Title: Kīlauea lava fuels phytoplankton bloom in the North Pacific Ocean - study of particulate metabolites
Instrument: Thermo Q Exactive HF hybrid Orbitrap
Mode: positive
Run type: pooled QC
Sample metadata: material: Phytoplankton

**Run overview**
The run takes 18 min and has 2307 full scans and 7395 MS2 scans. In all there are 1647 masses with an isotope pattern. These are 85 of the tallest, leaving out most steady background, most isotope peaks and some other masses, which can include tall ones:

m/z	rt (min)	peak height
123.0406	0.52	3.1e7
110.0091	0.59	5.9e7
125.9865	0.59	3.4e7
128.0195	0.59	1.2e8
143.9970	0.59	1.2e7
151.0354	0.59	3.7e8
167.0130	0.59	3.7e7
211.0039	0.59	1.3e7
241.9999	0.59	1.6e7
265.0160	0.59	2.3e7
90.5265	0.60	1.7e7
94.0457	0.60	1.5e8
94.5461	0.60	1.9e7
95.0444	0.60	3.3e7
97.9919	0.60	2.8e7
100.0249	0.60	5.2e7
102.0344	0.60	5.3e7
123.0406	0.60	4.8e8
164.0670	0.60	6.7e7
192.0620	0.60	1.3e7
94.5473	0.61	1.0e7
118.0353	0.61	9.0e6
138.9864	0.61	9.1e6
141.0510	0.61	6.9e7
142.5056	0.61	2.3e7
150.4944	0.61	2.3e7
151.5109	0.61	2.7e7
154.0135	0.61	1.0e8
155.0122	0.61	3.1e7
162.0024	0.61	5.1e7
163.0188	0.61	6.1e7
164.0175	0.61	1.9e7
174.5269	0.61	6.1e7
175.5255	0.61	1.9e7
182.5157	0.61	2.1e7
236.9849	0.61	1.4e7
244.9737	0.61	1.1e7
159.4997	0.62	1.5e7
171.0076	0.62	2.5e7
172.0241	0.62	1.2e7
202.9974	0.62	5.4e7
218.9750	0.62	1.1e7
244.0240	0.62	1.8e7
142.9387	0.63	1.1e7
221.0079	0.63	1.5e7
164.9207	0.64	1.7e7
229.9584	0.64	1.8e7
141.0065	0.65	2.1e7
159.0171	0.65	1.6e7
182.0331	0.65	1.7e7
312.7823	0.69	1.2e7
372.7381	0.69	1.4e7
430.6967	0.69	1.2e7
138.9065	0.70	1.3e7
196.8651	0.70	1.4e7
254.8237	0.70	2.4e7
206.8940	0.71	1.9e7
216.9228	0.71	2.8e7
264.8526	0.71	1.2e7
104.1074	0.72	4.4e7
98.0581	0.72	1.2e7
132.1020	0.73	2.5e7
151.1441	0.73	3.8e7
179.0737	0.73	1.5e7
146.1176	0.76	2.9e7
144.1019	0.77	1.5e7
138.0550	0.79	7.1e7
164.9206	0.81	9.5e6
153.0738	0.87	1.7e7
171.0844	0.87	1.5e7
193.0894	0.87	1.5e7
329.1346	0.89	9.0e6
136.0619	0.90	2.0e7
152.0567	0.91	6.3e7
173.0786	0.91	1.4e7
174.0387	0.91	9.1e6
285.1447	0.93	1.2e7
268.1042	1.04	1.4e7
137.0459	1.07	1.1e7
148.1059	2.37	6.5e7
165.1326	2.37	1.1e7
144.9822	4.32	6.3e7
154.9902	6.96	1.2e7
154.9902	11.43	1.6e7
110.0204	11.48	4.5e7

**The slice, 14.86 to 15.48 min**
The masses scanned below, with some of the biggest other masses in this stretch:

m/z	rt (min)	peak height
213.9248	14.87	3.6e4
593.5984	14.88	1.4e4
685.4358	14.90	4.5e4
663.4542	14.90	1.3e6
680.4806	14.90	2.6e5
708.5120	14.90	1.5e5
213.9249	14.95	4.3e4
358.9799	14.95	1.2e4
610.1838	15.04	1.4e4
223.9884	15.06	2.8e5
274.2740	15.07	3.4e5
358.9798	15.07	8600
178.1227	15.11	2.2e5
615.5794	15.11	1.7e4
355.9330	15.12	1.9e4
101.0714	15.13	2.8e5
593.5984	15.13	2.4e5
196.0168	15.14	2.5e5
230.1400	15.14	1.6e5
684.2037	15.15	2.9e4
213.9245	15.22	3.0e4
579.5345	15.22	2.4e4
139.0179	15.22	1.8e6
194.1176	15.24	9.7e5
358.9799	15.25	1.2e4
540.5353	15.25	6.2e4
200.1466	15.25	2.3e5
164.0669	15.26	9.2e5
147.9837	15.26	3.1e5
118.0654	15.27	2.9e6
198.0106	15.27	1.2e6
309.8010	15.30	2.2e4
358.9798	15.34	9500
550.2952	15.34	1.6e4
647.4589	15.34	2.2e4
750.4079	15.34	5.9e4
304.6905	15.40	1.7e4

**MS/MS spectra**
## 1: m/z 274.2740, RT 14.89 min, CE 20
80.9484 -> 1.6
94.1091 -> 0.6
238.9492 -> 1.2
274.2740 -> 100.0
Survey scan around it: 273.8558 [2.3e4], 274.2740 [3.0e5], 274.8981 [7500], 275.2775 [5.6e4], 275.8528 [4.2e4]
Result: Tentative composition C16H36NO2+.

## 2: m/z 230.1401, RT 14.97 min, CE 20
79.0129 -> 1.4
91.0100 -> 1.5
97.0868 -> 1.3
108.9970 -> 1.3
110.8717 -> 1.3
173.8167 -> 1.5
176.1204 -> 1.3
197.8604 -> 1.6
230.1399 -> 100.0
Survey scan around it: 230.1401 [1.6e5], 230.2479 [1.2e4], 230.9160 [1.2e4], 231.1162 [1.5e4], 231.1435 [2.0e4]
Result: The ion is C12H16N5+. A better scan would help confirm this.

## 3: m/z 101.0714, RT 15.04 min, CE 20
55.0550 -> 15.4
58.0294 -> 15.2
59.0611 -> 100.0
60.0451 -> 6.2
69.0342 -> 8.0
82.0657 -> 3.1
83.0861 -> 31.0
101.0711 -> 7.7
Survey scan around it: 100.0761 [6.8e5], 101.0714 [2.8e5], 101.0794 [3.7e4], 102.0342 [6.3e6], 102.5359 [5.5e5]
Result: Likely formula C4H8N2O ([M+H]+, ion C4H9N2O+).
Peak assignments: 58.0294 C2H4NO+; 59.0611 C2H7N2+; 60.0451 C2H6NO+; 101.0711 C4H9N2O+ (precursor)
Possible structures for C4H8N2O [M+H]+ (probability): CC(=O)N(C)C=N (in silico), p=20%; something else, p=80%

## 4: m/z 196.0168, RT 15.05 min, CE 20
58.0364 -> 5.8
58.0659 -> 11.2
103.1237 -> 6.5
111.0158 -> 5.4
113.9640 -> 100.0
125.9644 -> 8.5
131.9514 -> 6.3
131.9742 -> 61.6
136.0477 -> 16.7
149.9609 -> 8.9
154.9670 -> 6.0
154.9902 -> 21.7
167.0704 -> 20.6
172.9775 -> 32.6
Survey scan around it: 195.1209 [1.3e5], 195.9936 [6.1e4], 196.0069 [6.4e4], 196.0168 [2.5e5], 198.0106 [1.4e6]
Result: Likely inorganic or metal-containing ion.

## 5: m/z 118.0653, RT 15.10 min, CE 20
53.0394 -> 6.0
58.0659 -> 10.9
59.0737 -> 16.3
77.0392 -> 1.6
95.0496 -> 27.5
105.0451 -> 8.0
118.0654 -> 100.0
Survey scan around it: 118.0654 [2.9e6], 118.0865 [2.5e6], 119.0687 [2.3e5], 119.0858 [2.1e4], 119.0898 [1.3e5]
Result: The ion is C8H8N+.

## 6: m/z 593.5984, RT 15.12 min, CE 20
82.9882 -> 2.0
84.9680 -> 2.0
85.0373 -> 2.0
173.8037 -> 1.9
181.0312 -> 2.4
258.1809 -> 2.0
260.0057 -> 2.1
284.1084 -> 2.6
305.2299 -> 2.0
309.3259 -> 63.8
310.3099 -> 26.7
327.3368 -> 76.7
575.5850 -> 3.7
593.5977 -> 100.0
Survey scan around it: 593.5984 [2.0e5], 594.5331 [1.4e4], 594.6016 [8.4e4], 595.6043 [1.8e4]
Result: Tentatively CCCCCCCCCCCCCCCCCC(=O)NCCNC(=O)CCCCCCCCCCCCCCCCC or a related isomer (C38H76N2O2, [M+H]+).

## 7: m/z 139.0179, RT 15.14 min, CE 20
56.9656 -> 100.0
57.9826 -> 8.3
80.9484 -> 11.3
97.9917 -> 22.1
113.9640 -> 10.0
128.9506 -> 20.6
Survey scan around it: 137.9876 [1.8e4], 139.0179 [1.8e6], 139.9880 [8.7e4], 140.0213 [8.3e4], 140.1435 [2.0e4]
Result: Likely inorganic or metal-containing ion.

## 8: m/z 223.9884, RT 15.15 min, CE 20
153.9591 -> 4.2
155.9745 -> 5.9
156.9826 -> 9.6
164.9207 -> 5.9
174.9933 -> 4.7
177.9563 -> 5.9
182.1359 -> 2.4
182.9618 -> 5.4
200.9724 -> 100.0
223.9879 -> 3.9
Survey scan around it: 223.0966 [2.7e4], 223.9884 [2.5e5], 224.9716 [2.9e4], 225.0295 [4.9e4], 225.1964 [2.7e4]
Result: Likely inorganic or metal-containing ion.

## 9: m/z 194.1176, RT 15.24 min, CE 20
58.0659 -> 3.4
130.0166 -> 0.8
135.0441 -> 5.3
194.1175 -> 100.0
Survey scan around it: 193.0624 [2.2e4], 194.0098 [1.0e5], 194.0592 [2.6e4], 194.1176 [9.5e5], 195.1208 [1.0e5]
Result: Likely formula C11H15NO2 ([M+H]+, ion C11H16NO2+).
Peak assignments: 58.0659 C3H8N+; 135.0441 C8H7O2+; 194.1175 C11H16NO2+ (precursor)
Possible structures for C11H15NO2 [M+H]+ (probability): 1,3-Benzodioxolylbutanamine, CCC(N)Cc1ccc2c(c1)OCO2, p=28%; 3-[[ethyl(methyl)amino]methyl]benzoic acid, CCN(C)Cc1cccc(C(=O)O)c1, p=6%; something else, p=66%

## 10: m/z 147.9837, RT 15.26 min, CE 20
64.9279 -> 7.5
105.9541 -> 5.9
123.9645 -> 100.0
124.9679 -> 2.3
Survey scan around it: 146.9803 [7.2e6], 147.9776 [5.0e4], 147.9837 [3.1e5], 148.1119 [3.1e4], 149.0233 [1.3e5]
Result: Likely inorganic or metal-containing ion.

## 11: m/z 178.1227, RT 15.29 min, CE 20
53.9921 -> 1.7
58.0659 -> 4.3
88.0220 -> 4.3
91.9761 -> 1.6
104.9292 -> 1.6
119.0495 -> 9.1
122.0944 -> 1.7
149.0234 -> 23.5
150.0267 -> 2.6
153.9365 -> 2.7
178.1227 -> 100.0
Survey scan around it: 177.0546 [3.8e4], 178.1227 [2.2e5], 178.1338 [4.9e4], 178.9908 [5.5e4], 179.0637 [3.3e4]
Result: Tentative composition C11H16NO+.

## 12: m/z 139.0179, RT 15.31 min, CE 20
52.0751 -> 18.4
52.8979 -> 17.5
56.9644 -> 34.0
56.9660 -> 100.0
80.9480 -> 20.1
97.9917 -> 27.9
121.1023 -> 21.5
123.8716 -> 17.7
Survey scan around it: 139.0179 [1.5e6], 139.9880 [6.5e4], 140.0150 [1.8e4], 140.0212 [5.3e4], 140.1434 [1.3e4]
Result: Likely inorganic or metal-containing ion.

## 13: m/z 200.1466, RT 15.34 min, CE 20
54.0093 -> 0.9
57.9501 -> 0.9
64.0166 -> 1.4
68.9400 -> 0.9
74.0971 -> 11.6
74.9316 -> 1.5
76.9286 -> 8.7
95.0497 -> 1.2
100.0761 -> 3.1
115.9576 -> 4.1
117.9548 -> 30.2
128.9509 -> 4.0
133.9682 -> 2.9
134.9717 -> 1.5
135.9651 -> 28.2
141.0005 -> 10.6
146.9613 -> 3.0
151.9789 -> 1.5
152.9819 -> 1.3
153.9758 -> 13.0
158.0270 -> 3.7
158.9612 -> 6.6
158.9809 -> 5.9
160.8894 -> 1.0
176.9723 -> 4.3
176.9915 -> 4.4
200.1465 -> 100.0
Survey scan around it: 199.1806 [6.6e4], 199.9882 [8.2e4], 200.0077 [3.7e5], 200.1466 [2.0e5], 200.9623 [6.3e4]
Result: Formula: undetermined. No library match. The spectrum may be mixed.

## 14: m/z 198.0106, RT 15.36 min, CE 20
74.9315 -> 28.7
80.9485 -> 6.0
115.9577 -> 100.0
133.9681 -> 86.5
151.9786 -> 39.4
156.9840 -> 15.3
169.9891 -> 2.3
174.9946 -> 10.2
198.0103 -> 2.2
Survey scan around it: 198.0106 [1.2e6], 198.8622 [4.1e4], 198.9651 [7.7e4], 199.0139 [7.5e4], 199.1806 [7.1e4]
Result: Likely inorganic or metal-containing ion.

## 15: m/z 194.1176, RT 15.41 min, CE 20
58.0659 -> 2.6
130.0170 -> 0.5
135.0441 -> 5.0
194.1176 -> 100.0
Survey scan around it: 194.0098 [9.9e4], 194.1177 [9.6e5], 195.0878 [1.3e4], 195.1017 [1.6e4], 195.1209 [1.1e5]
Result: Likely formula C11H15NO2 ([M+H]+, ion C11H16NO2+).
Peak assignments: 58.0659 C3H8N+; 135.0441 C8H7O2+; 194.1176 C11H16NO2+ (precursor)
Possible structures for C11H15NO2 [M+H]+ (probability): 1,3-Benzodioxolylbutanamine, CCC(N)Cc1ccc2c(c1)OCO2, p=28%; 3-[[ethyl(methyl)amino]methyl]benzoic acid, CCN(C)Cc1cccc(C(=O)O)c1, p=6%; something else, p=66%

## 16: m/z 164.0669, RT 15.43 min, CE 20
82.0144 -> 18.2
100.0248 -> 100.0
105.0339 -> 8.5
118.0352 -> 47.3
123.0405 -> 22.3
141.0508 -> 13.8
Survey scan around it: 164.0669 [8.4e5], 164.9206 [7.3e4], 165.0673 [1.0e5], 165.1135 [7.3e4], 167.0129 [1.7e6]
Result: Likely magnesium adduct ion: MgC6H10N3O+.

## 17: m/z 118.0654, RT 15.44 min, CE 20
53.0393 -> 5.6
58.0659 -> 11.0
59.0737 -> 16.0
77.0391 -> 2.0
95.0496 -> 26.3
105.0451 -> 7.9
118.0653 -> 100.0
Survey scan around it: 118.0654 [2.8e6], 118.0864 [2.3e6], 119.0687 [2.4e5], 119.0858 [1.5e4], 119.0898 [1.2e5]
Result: The ion is C8H8N+.

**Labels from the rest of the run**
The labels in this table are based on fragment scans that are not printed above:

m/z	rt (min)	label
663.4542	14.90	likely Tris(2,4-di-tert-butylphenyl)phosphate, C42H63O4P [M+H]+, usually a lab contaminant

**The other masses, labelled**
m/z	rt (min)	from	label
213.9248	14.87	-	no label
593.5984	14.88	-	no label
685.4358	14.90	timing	probably [M+Na]+ of the molecule that gives 663.4542 (likely Tris(2,4-di-tert-butylphenyl)phosphate), usually a lab contaminant
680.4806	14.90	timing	probably [M+NH4]+ of the molecule that gives 663.4542 (likely Tris(2,4-di-tert-butylphenyl)phosphate), usually a lab contaminant
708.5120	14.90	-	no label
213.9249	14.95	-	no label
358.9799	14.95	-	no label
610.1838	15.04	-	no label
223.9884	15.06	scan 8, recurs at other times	probably an inorganic or metal-containing ion (perhaps background, or a peak's tail)
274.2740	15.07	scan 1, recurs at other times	tentatively C16H36NO2+ (perhaps background, or a peak's tail)
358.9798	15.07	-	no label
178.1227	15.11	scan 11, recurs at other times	tentatively C11H16NO+ (perhaps background, or a peak's tail)
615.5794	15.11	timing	probably [M+Na]+ of the molecule that gives 593.5984 (C38H76N2O2), usually a lab contaminant
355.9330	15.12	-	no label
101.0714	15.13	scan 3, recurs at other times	probably C4H8N2O [M+H]+ (perhaps background, or a peak's tail)
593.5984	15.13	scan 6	tentatively CCCCCCCCCCCCCCCCCC(=O)NCCNC(=O)CCCCCCCCCCCCCCCCC or an isomer, C38H76N2O2 [M+H]+, usually a lab contaminant
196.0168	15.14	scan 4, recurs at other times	probably an inorganic or metal-containing ion (perhaps background, or a peak's tail)
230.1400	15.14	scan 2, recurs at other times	probably C12H16N5+ (perhaps background, or a peak's tail)
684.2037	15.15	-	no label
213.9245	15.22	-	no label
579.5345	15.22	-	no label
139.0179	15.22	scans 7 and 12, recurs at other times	probably an inorganic or metal-containing ion (perhaps background, or a peak's tail)
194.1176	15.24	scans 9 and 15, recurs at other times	probably C11H15NO2 [M+H]+ (perhaps background, or a peak's tail)
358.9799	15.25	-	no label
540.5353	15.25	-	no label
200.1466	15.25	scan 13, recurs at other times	no label (perhaps background, or a peak's tail)
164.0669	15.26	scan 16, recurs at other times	probably a magnesium adduct ion (perhaps background, or a peak's tail)
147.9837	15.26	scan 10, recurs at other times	probably an inorganic or metal-containing ion (perhaps background, or a peak's tail)
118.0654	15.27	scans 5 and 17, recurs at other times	probably C8H8N+ (perhaps background, or a peak's tail)
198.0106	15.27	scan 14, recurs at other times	probably an inorganic or metal-containing ion (perhaps background, or a peak's tail)
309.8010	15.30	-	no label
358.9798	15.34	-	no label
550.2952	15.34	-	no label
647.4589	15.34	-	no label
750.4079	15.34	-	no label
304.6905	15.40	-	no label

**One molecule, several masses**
- At 14.90 min, 3 masses probably come from one molecule, likely Tris(2,4-di-tert-butylphenyl)phosphate (C42H63O4P), usually a lab contaminant: 663.4542 [M+H]+, 685.4358 [M+Na]+ and 680.4806 [M+NH4]+.
- At 15.13 min, 2 masses probably come from one molecule, tentatively CCCCCCCCCCCCCCCCCC(=O)NCCNC(=O)CCCCCCCCCCCCCCCCC or an isomer (C38H76N2O2), usually a lab contaminant: 593.5984 [M+H]+ and 615.5794 [M+Na]+.